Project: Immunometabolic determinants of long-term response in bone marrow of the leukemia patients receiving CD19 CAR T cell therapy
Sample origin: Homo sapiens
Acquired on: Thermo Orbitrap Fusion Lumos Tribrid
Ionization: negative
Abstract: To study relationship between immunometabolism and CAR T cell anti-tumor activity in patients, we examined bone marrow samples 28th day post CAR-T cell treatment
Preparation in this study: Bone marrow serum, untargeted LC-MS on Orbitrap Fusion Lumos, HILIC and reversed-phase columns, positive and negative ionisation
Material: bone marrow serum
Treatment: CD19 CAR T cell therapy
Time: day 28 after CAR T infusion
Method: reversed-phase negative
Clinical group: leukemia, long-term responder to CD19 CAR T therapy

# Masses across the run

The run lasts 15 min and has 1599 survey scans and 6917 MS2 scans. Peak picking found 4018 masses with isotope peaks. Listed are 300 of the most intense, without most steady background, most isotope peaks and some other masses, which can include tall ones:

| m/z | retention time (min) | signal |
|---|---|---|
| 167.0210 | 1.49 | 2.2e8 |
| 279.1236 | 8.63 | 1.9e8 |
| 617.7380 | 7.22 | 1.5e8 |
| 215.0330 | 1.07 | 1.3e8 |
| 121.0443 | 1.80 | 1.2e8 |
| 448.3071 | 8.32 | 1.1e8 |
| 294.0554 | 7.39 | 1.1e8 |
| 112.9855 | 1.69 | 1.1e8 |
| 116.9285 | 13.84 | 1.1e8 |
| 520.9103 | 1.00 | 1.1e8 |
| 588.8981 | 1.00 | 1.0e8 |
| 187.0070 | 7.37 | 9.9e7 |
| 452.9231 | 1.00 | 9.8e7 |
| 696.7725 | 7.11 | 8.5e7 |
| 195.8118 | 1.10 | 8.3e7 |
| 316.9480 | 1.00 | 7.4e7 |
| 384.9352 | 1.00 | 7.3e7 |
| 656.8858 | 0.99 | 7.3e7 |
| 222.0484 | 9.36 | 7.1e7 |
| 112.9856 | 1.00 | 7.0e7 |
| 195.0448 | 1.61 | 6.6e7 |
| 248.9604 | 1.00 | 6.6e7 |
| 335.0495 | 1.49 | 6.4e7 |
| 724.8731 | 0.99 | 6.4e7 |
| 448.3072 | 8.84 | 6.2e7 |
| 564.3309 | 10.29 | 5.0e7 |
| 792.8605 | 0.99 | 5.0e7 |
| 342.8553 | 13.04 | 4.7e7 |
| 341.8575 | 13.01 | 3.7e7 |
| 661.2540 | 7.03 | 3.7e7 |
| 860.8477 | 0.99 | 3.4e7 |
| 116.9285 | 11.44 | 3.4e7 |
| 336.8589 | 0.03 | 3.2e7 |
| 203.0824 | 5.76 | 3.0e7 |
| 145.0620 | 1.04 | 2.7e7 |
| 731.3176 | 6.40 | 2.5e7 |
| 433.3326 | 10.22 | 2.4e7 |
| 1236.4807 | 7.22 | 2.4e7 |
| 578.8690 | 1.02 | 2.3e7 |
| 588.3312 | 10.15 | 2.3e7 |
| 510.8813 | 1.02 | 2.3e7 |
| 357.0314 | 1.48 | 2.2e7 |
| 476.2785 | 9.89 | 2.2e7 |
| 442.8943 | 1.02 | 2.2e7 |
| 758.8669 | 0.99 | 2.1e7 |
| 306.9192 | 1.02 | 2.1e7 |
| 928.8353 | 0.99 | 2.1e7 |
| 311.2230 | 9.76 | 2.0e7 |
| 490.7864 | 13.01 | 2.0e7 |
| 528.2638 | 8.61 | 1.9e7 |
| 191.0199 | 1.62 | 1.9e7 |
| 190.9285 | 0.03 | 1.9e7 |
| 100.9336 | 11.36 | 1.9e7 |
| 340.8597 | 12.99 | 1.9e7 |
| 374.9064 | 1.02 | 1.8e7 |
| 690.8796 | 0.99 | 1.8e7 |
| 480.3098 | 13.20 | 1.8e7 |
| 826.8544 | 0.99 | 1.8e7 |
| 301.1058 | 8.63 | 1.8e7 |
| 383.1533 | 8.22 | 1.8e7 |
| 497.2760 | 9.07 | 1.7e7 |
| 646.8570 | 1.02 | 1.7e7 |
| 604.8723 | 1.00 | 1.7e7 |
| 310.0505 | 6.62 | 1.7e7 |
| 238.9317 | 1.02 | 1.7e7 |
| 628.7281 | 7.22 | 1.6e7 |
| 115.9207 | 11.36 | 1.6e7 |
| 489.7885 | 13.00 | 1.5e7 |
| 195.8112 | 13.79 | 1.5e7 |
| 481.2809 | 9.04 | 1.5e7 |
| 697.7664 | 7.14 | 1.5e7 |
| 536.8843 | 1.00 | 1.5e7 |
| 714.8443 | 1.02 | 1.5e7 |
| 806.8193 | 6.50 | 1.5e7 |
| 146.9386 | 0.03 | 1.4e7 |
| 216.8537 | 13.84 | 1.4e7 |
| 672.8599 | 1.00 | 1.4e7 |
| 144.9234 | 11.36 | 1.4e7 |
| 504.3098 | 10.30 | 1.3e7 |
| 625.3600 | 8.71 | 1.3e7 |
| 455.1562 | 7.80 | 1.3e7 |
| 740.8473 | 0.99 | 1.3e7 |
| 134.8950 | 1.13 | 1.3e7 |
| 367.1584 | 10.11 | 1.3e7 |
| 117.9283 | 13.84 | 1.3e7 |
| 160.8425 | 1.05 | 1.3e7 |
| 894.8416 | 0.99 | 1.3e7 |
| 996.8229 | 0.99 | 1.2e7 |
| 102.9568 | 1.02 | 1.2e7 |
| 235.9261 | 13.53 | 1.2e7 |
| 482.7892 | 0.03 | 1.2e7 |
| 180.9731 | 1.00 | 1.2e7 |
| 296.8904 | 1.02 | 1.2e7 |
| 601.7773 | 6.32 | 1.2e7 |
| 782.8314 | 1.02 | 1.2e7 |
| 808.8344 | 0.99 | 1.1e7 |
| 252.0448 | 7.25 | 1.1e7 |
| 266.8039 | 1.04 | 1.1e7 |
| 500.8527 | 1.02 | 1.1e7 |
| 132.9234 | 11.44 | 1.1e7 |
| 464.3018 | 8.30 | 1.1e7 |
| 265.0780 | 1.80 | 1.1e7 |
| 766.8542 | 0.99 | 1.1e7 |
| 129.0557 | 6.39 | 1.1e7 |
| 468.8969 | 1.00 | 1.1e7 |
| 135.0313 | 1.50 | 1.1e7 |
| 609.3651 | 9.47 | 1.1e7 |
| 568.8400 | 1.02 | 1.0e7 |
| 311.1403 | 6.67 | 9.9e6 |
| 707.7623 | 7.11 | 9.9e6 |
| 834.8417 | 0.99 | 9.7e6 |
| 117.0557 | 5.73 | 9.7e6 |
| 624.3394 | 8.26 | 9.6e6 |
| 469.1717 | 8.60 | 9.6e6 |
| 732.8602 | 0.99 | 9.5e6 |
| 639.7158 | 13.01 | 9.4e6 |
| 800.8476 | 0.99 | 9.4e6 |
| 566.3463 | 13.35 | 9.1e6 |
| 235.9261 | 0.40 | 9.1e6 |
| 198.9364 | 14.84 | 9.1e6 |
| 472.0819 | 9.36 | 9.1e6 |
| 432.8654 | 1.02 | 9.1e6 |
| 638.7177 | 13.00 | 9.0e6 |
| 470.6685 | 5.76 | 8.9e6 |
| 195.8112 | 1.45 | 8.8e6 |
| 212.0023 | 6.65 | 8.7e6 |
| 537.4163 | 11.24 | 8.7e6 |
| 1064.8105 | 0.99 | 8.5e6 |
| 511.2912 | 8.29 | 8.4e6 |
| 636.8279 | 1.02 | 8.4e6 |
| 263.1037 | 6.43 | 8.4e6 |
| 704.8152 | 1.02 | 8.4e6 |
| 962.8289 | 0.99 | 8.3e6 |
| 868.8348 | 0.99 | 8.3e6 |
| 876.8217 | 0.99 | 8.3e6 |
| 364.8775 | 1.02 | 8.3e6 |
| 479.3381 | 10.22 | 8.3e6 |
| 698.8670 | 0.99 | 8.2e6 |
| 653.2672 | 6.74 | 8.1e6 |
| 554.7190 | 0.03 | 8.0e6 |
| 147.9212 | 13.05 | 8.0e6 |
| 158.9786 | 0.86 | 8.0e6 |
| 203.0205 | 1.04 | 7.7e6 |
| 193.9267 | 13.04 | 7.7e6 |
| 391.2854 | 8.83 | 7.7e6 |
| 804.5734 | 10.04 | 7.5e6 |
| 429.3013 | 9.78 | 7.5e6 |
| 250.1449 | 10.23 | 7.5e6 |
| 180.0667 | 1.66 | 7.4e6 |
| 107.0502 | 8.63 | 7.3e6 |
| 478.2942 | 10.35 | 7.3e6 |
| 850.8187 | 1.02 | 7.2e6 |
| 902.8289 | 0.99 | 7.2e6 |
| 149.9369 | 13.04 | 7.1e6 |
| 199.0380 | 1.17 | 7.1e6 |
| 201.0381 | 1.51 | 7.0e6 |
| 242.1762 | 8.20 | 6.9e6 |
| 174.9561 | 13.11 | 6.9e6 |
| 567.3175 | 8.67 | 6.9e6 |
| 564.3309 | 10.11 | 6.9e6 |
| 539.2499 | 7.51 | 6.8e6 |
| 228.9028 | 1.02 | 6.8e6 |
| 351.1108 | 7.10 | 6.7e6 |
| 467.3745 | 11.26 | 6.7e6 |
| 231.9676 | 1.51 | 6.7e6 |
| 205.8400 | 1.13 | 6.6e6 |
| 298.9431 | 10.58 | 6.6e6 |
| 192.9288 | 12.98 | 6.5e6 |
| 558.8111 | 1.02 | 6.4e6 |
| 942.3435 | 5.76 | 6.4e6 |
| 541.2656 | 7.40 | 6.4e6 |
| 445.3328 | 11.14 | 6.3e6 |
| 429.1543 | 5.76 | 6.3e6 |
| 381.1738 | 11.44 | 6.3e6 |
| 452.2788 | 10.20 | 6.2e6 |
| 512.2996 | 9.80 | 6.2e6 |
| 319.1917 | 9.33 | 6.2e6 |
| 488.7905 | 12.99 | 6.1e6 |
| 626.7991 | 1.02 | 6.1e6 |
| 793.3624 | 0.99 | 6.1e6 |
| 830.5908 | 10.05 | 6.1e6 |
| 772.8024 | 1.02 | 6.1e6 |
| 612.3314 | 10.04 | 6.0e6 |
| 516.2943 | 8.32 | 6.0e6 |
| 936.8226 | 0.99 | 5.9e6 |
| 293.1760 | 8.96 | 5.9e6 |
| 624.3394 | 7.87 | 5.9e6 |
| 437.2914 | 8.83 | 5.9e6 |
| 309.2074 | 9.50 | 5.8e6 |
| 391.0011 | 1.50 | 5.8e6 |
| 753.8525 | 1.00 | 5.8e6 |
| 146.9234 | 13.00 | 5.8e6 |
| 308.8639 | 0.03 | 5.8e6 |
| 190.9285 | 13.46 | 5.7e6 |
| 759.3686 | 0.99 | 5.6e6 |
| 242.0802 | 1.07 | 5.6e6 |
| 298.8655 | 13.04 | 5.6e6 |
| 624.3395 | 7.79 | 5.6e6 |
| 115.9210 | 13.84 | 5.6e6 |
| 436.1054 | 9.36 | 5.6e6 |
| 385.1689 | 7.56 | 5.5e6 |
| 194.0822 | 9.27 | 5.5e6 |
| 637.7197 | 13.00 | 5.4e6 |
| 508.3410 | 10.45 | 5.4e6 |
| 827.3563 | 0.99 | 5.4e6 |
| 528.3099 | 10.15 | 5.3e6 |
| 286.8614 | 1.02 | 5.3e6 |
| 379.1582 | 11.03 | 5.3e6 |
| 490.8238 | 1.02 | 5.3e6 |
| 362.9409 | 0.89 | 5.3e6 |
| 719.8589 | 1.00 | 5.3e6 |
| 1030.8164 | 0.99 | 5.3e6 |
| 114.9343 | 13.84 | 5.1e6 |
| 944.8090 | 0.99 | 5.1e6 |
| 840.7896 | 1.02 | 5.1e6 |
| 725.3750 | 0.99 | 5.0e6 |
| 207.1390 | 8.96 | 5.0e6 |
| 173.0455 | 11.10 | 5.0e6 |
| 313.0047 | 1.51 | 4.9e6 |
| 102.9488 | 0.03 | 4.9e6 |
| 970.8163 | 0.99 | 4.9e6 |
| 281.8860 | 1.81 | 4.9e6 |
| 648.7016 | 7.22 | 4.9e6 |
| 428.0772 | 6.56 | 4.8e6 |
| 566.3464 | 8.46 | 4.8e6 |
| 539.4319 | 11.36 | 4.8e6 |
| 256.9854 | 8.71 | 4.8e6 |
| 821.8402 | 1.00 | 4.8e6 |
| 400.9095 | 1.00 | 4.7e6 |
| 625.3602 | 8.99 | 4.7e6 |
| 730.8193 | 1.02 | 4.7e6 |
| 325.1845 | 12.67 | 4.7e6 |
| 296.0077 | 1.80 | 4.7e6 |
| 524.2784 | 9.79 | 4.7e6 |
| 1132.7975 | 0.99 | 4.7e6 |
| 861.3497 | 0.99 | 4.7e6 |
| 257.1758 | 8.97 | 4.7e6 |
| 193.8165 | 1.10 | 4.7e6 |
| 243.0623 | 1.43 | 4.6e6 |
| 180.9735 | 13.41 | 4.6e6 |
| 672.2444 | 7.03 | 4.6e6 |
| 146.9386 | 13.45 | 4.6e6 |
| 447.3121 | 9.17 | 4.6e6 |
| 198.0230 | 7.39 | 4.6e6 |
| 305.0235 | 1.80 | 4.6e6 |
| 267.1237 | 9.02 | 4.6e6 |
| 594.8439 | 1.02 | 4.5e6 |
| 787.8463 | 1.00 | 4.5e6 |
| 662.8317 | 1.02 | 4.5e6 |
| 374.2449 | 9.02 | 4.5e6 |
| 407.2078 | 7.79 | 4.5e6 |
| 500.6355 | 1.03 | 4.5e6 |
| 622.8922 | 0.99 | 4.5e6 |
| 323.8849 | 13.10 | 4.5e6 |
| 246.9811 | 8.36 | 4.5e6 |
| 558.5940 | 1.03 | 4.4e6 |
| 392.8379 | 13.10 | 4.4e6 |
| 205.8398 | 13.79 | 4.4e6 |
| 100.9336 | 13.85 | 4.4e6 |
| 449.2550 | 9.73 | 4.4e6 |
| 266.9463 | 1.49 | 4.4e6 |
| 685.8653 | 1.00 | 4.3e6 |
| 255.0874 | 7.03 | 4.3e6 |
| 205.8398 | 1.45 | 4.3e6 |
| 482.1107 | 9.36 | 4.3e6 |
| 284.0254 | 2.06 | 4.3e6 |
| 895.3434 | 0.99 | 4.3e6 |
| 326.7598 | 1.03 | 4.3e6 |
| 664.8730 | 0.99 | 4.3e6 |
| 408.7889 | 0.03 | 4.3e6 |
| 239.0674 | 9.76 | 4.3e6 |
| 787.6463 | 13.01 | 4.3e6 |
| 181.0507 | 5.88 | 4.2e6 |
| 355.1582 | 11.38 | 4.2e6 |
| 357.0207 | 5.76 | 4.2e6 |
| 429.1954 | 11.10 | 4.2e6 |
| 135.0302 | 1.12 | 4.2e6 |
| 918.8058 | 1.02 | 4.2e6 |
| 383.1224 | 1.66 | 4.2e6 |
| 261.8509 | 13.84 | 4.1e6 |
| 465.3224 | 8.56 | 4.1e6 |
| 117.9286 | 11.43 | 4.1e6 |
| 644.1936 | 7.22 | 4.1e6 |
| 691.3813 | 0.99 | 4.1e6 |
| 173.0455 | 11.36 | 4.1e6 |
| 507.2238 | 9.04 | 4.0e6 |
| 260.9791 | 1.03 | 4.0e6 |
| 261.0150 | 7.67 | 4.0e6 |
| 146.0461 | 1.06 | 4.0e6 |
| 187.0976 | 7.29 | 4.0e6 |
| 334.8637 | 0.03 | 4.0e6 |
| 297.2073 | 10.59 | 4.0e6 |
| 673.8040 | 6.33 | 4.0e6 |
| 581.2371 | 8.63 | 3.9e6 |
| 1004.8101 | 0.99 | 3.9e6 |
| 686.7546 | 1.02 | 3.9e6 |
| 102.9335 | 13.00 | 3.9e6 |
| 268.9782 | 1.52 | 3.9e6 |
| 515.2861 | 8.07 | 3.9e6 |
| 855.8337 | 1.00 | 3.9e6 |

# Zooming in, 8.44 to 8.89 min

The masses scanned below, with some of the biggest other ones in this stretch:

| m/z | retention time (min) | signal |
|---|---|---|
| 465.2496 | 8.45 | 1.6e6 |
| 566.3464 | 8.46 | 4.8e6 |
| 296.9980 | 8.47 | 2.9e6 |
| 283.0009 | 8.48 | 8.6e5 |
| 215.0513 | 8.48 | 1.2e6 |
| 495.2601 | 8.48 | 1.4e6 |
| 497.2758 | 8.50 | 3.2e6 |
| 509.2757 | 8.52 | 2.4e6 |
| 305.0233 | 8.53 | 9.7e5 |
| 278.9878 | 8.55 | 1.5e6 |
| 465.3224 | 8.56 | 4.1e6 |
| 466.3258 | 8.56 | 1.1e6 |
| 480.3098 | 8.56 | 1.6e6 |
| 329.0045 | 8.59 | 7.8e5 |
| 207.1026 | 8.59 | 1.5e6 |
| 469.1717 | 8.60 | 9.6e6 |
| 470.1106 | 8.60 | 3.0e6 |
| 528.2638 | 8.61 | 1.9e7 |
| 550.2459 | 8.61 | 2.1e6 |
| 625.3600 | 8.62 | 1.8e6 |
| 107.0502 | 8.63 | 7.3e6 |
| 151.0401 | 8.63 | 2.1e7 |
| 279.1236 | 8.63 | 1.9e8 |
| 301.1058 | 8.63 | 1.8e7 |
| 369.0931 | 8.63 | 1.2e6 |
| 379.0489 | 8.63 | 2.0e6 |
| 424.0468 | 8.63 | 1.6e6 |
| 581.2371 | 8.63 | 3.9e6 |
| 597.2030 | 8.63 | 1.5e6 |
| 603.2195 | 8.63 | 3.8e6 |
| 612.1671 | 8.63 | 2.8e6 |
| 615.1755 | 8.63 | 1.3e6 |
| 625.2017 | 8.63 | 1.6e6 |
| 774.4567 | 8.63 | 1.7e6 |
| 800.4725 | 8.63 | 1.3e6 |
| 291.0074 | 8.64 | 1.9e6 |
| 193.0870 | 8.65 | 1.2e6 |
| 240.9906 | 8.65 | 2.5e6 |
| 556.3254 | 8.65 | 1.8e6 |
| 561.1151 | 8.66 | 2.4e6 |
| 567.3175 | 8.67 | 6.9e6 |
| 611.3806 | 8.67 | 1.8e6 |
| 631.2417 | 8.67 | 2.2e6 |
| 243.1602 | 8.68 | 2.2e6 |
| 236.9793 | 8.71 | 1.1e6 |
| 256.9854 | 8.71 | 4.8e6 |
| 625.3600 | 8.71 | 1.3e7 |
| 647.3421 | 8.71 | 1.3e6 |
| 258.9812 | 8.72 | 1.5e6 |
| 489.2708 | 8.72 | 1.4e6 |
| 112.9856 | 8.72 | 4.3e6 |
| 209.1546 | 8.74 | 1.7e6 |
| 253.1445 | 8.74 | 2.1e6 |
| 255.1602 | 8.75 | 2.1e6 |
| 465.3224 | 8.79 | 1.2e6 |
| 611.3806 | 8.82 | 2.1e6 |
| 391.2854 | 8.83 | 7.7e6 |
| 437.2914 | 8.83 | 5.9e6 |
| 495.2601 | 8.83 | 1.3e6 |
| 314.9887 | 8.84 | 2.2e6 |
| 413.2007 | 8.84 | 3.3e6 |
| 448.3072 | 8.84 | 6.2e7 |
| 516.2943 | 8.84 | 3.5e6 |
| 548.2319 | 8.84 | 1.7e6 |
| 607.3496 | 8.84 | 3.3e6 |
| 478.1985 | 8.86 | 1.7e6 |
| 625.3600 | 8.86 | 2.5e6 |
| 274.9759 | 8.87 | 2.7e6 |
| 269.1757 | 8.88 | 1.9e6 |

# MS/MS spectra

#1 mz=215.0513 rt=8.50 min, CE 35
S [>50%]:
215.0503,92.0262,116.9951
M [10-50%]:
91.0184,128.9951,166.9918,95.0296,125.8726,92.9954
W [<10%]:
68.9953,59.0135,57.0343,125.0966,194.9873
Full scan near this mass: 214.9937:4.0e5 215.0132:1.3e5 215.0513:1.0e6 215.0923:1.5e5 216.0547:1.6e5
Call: C13H8FO2-; most likely C13H9FO2 as [M-H]-. No structure assigned.

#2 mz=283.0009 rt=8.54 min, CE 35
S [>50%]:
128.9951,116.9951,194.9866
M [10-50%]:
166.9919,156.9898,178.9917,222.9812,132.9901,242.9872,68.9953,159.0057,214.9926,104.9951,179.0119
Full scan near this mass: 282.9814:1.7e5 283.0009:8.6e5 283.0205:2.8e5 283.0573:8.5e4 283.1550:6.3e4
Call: No annotation.

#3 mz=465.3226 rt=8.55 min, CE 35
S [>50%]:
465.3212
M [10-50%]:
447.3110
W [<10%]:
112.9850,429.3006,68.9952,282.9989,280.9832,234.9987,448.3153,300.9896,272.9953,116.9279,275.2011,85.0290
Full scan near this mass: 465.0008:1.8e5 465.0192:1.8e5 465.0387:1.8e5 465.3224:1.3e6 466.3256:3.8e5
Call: Composition C27H45O6-; not identified further.

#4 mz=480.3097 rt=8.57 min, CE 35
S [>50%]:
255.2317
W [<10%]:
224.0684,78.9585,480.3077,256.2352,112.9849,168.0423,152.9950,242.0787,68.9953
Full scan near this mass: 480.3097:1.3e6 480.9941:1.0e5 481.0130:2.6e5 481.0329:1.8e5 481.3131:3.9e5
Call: C23H47NO7P-; most likely C23H48NO7P as [M-H]-. No structure assigned. Estimated probability 0.99. Likely class: Glycerophospholipids.
Peaks:
  78.9585 = O3P-
  224.0684 = C7H15NO5P-
  255.2317 = C16H31O2-
  480.3077 = C23H47NO7P- precursor

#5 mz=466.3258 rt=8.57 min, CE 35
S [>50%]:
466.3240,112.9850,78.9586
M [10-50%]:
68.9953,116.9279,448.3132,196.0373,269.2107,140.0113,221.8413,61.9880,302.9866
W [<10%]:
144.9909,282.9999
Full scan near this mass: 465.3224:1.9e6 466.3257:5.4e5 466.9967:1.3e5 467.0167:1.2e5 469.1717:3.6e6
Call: Composition C27H45O6-; not identified further. The selected precursor is its M+1 isotope peak.

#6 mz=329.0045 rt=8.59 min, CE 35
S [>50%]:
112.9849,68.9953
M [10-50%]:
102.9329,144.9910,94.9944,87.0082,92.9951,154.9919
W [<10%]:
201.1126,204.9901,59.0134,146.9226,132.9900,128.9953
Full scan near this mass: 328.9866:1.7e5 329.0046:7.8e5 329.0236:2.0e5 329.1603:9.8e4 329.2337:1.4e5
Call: Unassigned. The spectrum may be mixed.

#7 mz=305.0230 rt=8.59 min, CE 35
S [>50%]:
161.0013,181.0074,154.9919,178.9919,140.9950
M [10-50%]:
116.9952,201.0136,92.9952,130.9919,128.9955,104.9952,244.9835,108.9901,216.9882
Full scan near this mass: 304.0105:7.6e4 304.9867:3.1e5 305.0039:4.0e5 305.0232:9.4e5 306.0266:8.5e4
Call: Reads as salt cluster ion (C8H12O8Na3-). A better scan would help confirm this. Estimated probability 0.94.

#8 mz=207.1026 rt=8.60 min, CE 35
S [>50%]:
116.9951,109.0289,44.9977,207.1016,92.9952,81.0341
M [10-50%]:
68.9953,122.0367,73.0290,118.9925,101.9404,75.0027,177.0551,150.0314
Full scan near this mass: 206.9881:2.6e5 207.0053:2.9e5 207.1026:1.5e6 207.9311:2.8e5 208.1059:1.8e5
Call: C12H15O3-; most likely C12H16O3 as [M-H]-. No structure assigned.

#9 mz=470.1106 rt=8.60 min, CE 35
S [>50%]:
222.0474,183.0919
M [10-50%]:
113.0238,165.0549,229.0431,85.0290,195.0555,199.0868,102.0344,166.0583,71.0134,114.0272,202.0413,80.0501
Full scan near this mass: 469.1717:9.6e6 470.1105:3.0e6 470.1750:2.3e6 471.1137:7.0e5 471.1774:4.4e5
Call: No confident match or formula.

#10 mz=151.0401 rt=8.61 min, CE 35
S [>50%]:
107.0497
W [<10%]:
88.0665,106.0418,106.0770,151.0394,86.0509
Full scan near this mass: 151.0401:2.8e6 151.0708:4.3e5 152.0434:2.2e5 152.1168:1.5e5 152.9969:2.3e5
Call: C8H7O3-; most likely C8H8O3 as [M-H]-. No structure assigned. Estimated probability 0.98.
Peaks:
  107.0497 = C7H7O- loss of CO2
  151.0394 = C8H7O3- precursor
Possible structures for C8H8O3 [M-H]- (probability):
  4-hydroxyphenylacetic acid, O=C(O)Cc1ccc(O)cc1: 19%
  Mandelic acid, O=C(O)C(O)c1ccccc1: 3%
  none of these: 78%

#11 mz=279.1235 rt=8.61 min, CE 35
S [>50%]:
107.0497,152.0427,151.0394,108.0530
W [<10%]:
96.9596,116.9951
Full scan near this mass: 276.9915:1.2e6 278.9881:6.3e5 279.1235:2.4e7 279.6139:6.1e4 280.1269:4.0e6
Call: C15H19O5-; most likely C15H20O5 as [M-H]-. No structure assigned. Estimated probability 0.96. Likely class: Benzene and substituted derivatives.
Peaks:
  107.0497 = C7H7O- loss of C8H12O4
  151.0394 = C8H7O3- loss of C7H12O2
Possible structures for C15H20O5 [M-H]- (probability):
  3-(4-carboxy-4-methylpentoxy)-4-methylbenzoic acid, Cc1ccc(C(=O)O)cc1OCCCC(C)(C)C(=O)O: 11%
  none of these: 89%

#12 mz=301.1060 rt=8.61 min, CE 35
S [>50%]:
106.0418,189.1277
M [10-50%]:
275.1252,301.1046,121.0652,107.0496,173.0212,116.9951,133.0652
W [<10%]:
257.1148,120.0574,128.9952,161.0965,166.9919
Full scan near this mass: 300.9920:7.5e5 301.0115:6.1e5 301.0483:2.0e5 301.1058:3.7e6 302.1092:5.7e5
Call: Appears at about the same time as scan 11, and the two masses fit one molecule, C15H20O5, as [M-H]- there and [M+Na-2H]- here. That would make the ion C15H18NaO5-.
Peaks:
  106.0418 = C7H6O-•
  107.0496 = C7H7O- loss of C8H11NaO4
  121.0652 = C8H9O- loss of C7H9NaO4
  133.0652 = C9H9O- loss of C6H9NaO4
  161.0965 = C11H13O- loss of C4H5NaO4
  173.0212 = C8H6NaO3- loss of C7H12O2
  189.1277 = C13H17O- loss of C2HNaO4
  257.1148 = C14H18NaO3- loss of CO2
  301.1046 = C15H18NaO5- precursor

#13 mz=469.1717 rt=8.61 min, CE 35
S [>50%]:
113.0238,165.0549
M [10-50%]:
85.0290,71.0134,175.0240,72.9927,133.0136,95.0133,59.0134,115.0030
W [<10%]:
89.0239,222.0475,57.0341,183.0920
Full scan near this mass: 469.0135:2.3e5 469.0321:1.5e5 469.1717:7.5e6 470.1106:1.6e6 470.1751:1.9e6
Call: C22H29O11-; most likely C22H30O11 as [M-H]-. No structure assigned. Estimated probability 0.95.
Peaks:
  57.0341 = C3H5O-
  59.0134 = C2H3O2-
  71.0134 = C3H3O2-
  72.9927 = C2HO3-
  85.0290 = C4H5O2-
  89.0239 = C3H5O3-
  95.0133 = C5H3O2-
  113.0238 = C5H5O3-
  115.0030 = C4H3O4-
  133.0136 = C4H5O5-
  165.0549 = C9H9O3-
  175.0240 = C6H7O6-

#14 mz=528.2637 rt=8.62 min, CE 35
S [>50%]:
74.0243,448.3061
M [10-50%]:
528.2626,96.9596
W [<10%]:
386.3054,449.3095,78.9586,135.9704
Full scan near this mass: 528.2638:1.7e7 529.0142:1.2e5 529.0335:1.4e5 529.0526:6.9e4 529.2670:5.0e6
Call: Tentatively CC(CCC(=O)NCC(=O)O)C1CCC2C3C(O)CC4CC(OS(=O)(=O)O)CCC4(C)C3CCC12C or a related isomer (C26H43NO8S, [M-H]-). Estimated probability 0.51. Likely class: Steroids and steroid derivatives.
Peaks:
  74.0243 = C2H4NO2-
  96.9596 = HO4S-
  528.2626 = C26H42NO8S- precursor
Possible structures for C26H43NO8S [M-H]- (probability):
  CC(CCC(=O)NCC(=O)O)C1CCC2C3C(O)CC4CC(OS(=O)(=O)O)CCC4(C)C3CCC12C: 25%
  glycochenodeoxycholic acid 7-sulfate, CC(CCC(=O)NCC(=O)O)C1CCC2C3C(OS(=O)(=O)O)CC4CC(O)CCC4(C)C3CCC12C: 12%
  glycodeoxycholic acid 3-sulfate, CC(CCC(=O)NCC(=O)O)C1CCC2C3CCC4CC(OS(=O)(=O)O)CCC4(C)C3CC(O)C12C: 5%
  none of these: 58%

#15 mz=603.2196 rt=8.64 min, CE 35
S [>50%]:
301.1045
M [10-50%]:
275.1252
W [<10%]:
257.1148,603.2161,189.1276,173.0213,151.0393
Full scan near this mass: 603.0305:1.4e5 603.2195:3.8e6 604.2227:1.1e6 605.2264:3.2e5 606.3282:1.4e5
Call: The ion at 301.1045 would be the monomer if this is a proton-bound dimer. Candidate ion formulas, none certain: C20H45O16P2-, score 0.47; C27H40O13P-, score 0.30.

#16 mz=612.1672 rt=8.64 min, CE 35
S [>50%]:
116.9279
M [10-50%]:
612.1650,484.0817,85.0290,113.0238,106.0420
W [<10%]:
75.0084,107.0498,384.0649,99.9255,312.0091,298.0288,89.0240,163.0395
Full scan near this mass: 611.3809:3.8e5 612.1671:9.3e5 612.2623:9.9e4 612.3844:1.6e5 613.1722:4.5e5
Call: Not annotated.

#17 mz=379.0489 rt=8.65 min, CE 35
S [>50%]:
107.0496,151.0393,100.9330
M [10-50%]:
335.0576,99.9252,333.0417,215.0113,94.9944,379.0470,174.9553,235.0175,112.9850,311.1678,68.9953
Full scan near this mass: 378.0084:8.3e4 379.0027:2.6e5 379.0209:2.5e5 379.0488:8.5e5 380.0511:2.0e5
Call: Neutral losses: CO2 to 335.0576, CH2O2 to 333.0417.

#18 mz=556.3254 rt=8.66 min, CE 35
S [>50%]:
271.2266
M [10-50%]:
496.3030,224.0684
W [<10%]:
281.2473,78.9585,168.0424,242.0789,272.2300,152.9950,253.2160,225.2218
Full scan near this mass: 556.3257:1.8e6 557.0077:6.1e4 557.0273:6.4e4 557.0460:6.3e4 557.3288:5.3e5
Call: Tentatively the lipid LPC 16:0;O (C24H50NO8P, [M+HCOO]-). Estimated probability 0.83.
Peaks:
  224.0684 = C7H15NO5P-
  271.2266 = C16H31O3-
  281.2473 = C18H33O2-
  496.3030 = C23H47NO8P- loss of C2H4O2

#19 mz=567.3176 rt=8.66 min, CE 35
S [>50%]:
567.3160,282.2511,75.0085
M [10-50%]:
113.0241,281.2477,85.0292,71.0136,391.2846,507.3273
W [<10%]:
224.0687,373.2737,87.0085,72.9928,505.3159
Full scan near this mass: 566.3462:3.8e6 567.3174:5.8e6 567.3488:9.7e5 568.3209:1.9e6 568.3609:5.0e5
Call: C30H47O10-; most likely C30H48O10 as [M-H]-. No structure assigned. Estimated probability 0.93. Likely class: Steroids and steroid derivatives.
Peaks:
  71.0136 = C3H3O2-
  72.9928 = C2HO3-
  75.0085 = C2H3O3-
  85.0292 = C4H5O2-
  87.0085 = C3H3O3-
  113.0241 = C5H5O3-
  224.0687 = C11H12O5-•
  281.2477 = C18H33O2-
  373.2737 = C24H37O3- loss of C6H10O7
  505.3159 = C29H45O7- loss of CH2O3
  567.3160 = C30H47O10- precursor
Possible structures for C30H48O10 [M-H]- (probability):
  CC(CCC(=O)O)C1CCC2C3C(O)CC4CC(OC5OC(C(=O)O)C(O)C(O)C5O)CCC4(C)C3CCC12C: 10%
  hyodeoxycholate 6-O-(beta-glucuronate), CC(CCC(=O)O)C1CCC2C3CC(OC4OC(C(=O)O)C(O)C(O)C4O)C4CC(O)CCC4(C)C3CCC12C: 7%
  deoxycholic acid 3-glucuronide, CC(CCC(=O)O)C1CCC2C3CCC4CC(OC5OC(C(=O)O)C(O)C(O)C5O)CCC4(C)C3CC(O)C12C: 3%
  none of these: 80%

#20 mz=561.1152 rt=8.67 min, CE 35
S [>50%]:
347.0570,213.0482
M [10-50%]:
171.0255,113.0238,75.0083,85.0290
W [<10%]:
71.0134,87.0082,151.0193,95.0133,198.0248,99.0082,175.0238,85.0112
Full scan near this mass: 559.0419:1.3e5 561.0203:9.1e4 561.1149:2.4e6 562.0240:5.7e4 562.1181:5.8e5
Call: Not annotated.

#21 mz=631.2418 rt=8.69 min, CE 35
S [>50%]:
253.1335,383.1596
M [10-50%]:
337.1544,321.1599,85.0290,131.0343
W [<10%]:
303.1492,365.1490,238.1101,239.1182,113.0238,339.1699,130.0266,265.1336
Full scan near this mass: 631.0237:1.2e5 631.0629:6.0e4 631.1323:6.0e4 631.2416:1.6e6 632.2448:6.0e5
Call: Unknown.

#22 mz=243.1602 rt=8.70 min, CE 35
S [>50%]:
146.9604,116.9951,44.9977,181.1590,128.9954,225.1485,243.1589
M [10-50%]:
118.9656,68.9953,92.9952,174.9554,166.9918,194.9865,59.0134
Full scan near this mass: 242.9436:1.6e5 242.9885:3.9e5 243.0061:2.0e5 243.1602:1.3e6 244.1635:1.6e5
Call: C13H23O4-; most likely C13H24O4 as [M-H]-. No structure assigned. Much of the strong signal is not assigned to this ion.

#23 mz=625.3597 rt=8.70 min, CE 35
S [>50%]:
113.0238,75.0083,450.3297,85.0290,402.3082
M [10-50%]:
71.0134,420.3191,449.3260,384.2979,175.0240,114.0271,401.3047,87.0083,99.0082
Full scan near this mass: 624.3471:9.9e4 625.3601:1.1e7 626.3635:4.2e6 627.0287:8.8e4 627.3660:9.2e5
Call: C33H53O11-; most likely C33H54O11 as [M-H]-. No structure assigned. Estimated probability 0.98.
Peaks:
  71.0134 = C3H3O2-
  75.0083 = C2H3O3-
  85.0290 = C4H5O2-
  87.0083 = C3H3O3-
  99.0082 = C4H3O3-
  113.0238 = C5H5O3-
  175.0240 = C6H7O6-
  401.3047 = C26H41O3-
  449.3260 = C27H45O5- loss of C6H8O6

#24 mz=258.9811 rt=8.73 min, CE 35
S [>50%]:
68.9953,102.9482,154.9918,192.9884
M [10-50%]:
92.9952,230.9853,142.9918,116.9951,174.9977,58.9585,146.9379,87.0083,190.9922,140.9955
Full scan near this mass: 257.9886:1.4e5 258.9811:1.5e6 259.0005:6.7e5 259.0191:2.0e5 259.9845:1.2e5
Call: Neutral losses: CO to 230.9853.

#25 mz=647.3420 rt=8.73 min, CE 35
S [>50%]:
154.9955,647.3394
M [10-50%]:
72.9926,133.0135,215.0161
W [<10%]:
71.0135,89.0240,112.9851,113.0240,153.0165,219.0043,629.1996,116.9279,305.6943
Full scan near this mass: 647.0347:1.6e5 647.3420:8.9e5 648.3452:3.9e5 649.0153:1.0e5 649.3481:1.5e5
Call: Elutes with scan 23, and together they fit one molecule, C33H54O11, as [M-H]- there and [M+Na-2H]- here. That would make the ion C33H52NaO11-.
Peaks:
  71.0135 = C3H3O2-
  72.9926 = C2HO3-
  89.0240 = C3H5O3-
  112.9851 = C2H2NaO4-
  113.0240 = C5H5O3-
  133.0135 = C4H5O5-
  153.0165 = C5H6NaO4-
  154.9955 = C4H4NaO5-
  215.0161 = C6H8NaO7-
  647.3394 = C33H52NaO11- precursor

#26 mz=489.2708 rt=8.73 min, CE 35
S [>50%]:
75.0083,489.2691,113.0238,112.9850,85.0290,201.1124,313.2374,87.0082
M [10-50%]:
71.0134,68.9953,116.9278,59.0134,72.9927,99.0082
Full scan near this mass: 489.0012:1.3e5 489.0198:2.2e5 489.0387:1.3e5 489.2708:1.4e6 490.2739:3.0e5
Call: C24H41O10-; most likely C24H42O10 as [M-H]-. No structure assigned. Estimated probability 0.95. Likely class: Fatty Acyls.
Peaks:
  59.0134 = C2H3O2-
  71.0134 = C3H3O2-
  72.9927 = C2HO3-
  75.0083 = C2H3O3-
  85.0290 = C4H5O2-
  87.0082 = C3H3O3-
  99.0082 = C4H3O3-
  113.0238 = C5H5O3-
  201.1124 = C10H17O4-
  313.2374 = C18H33O4- loss of C6H8O6
  489.2691 = C24H41O10- precursor
Possible structures for C24H42O10 [M-H]- (probability):
  9-Hydroxy-10-O-glucuronoside-12Z-octadecenoate, CCCCCC=CCC(OC1OC(C(=O)O)C(O)C(O)C1O)C(O)CCCCCCCC(=O)O: 10%
  12-Hydroxy-13-O-glucuronoside-octadec-9Z-enoate, CCCCCC(O)C(CC=CCCCCCCCC(=O)O)OC1OC(C(=O)O)C(O)C(O)C1O: 8%
  10-Hydroxy-octadec-12Z-enoate-9-glucuronide, CCCCCC=CCC(O)C(CCCCCCCC(=O)O)OC1OC(C(=O)O)C(O)C(O)C1O: 7%
  12-O-Glucuronoside-13-hydroxyoctadec-9Z-enoate, CCCCCC(OC1OC(C(=O)O)C(O)C(O)C1O)C(O)CC=CCCCCCCCC(=O)O: 3%
  none of these: 72%

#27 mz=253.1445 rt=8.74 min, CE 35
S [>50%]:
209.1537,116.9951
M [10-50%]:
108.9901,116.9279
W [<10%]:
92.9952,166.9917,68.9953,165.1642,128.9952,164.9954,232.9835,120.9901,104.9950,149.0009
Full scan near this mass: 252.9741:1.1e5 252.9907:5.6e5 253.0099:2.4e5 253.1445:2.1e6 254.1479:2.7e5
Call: Tentatively C=C1C(=O)OC(CCCCCCCC)C1C(=O)O (C14H22O4, [M-H]-). Estimated probability 0.68.
Peaks:
  165.1642 = C12H21- loss of C2O4
  209.1537 = C13H21O2- loss of CO2
Possible structures for C14H22O4 [M-H]- (probability):
  C=C1C(=O)OC(CCCCCCCC)C1C(=O)O: 68%
  none of these: 32%

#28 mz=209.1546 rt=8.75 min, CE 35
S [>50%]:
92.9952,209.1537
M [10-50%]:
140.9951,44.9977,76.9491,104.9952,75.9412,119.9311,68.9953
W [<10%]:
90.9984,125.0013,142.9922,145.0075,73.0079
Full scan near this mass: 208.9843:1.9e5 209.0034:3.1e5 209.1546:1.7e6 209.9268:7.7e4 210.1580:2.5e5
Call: Composition C13H21O2-; not identified further. This ion alone may not settle the call. Much of the strong signal is not assigned to this ion.

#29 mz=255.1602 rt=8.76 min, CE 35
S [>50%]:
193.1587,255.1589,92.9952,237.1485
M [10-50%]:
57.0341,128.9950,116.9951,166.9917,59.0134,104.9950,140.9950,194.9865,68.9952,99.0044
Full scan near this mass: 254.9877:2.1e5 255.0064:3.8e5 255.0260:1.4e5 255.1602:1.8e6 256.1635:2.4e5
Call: Composition C14H23O4-; not identified further. Much of the strong signal is not assigned to this ion.

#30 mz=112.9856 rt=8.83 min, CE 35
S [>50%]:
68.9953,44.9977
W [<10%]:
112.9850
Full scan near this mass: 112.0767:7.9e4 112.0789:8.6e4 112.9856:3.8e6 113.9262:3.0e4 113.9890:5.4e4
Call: [M-H]- of C2HF3O2, probably Trifluoroacetic acid, O=C(O)C(F)(F)F. Estimated probability 0.81. Likely class: Carboxylic acids and derivatives.
Peaks:
  68.9953 = CF3- loss of CO2
  112.9850 = C2F3O2- precursor
Possible structures for C2HF3O2 [M-H]- (probability):
  Trifluoroacetic acid, O=C(O)C(F)(F)F: 81%
  none of these: 19%

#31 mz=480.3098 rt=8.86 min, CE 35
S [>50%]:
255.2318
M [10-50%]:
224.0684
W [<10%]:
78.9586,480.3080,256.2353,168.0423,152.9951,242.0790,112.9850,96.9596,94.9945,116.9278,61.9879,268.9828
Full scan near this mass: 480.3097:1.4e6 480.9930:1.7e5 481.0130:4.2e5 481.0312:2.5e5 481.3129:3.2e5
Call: C23H47NO7P-; most likely C23H48NO7P as [M-H]-. No structure assigned. Estimated probability 0.99. Likely class: Glycerophospholipids.
Peaks:
  78.9586 = O3P-
  224.0684 = C7H15NO5P-
  255.2318 = C16H31O2-
  480.3080 = C23H47NO7P- precursor

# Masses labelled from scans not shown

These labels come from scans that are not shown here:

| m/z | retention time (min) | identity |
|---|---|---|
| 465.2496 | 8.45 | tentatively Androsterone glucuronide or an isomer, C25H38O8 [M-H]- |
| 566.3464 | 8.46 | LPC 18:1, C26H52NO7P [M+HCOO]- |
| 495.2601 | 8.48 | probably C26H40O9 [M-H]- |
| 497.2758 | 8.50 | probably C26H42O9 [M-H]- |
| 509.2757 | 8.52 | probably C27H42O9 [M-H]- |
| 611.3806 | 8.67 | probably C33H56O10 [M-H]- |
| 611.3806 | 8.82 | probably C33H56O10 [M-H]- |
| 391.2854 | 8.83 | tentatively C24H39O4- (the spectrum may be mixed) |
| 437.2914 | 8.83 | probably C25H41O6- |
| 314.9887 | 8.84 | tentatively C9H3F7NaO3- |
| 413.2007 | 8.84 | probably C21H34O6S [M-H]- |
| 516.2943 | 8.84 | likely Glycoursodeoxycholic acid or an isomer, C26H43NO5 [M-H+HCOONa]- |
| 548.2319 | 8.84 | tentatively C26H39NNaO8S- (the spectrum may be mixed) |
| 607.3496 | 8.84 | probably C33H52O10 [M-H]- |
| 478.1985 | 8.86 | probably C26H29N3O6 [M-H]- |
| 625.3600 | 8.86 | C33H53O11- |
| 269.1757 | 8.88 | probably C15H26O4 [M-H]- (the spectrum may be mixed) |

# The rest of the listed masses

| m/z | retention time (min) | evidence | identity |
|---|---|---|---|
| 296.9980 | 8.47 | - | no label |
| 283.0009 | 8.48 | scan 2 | no label |
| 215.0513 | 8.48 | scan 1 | probably C13H9FO2 [M-H]- |
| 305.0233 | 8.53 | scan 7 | probably a salt cluster ion |
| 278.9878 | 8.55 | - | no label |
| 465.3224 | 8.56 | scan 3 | probably C27H45O6- |
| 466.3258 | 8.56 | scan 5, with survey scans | probably an isotope peak of 465.3224 |
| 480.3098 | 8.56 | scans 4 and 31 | probably C23H48NO7P [M-H]- |
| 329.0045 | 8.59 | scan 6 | no label |
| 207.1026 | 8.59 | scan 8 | probably C12H16O3 [M-H]- |
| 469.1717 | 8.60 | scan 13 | probably C22H30O11 [M-H]- |
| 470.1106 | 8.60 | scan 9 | no label |
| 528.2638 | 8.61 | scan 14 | tentatively CC(CCC(=O)NCC(=O)O)C1CCC2C3C(O)CC4CC(OS(=O)(=O)O)CCC4(C)C3CCC12C or an isomer, C26H43NO8S [M-H]- |
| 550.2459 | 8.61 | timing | probably [M+Na-2H]- of the molecule that gives 528.2638 (C26H43NO8S) |
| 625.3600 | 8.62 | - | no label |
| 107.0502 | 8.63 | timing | probably an in-source fragment of the molecule that gives 279.1236 (C15H20O5) |
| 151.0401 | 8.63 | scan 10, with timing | C8H7O3-, probably an in-source fragment of the molecule that gives 279.1236 (C15H20O5) |
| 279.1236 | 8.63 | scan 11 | probably C15H20O5 [M-H]- |
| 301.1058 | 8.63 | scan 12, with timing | probably [M+Na-2H]- of the molecule that gives 279.1236 (C15H20O5) |
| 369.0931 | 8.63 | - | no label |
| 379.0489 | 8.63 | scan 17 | no label |
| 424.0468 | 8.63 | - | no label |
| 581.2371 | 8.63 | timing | probably [2M+Na-2H]- of the molecule that gives 279.1236 (C15H20O5) |
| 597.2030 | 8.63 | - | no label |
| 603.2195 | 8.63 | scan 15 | no label |
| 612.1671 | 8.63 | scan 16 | no label |
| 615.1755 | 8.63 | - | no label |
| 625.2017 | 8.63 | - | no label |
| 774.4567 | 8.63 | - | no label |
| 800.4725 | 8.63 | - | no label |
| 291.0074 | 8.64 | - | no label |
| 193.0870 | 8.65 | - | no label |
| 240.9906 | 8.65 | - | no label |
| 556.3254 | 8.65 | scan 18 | tentatively LPC 16:0;O, C24H50NO8P [M+HCOO]- |
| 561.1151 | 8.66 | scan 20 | no label |
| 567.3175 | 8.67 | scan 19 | probably C30H48O10 [M-H]- |
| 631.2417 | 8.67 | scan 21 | no label |
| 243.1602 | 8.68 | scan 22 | probably C13H24O4 [M-H]- (the spectrum may be mixed) |
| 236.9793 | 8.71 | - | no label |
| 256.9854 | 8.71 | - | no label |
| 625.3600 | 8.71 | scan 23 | probably C33H54O11 [M-H]- |
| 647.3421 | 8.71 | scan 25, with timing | probably [M+Na-2H]- of the molecule that gives 625.3600 (C33H54O11) |
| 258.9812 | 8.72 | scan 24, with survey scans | probably an isotope peak of 256.9854 |
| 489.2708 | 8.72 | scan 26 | probably C24H42O10 [M-H]- |
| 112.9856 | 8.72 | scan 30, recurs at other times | likely Trifluoroacetic acid, C2HF3O2 [M-H]-, usually a lab contaminant (perhaps background, or a peak's tail) |
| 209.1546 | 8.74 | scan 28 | probably C13H21O2- (the spectrum may be mixed) |
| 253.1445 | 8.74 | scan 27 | tentatively C=C1C(=O)OC(CCCCCCCC)C1C(=O)O, C14H22O4 [M-H]- |
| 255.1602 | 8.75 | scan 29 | probably C14H23O4- (the spectrum may be mixed) |
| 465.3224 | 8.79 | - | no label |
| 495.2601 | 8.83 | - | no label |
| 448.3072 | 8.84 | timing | probably [M-H]- of the molecule that gives 516.2943 (likely Glycoursodeoxycholic acid or an isomer) |
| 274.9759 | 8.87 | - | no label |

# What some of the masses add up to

- At 8.61 min, 2 masses probably come from one molecule, tentatively CC(CCC(=O)NCC(=O)O)C1CCC2C3C(O)CC4CC(OS(=O)(=O)O)CCC4(C)C3CCC12C or an isomer (C26H43NO8S): 528.2638 [M-H]- and 550.2459 [M+Na-2H]-.
- At 8.63 min, 5 masses probably come from one molecule, C15H20O5: 279.1236 [M-H]-, 301.1058 [M+Na-2H]-, 581.2371 [2M+Na-2H]-, 107.0502 fragment and 151.0401 fragment.
- At 8.71 min, 2 masses probably come from one molecule, C33H54O11: 625.3600 [M-H]- and 647.3421 [M+Na-2H]-.
- At 8.84 min, 2 masses probably come from one molecule, likely Glycoursodeoxycholic acid or an isomer (C26H43NO5): 516.2943 [M-H+HCOONa]- and 448.3072 [M-H]-.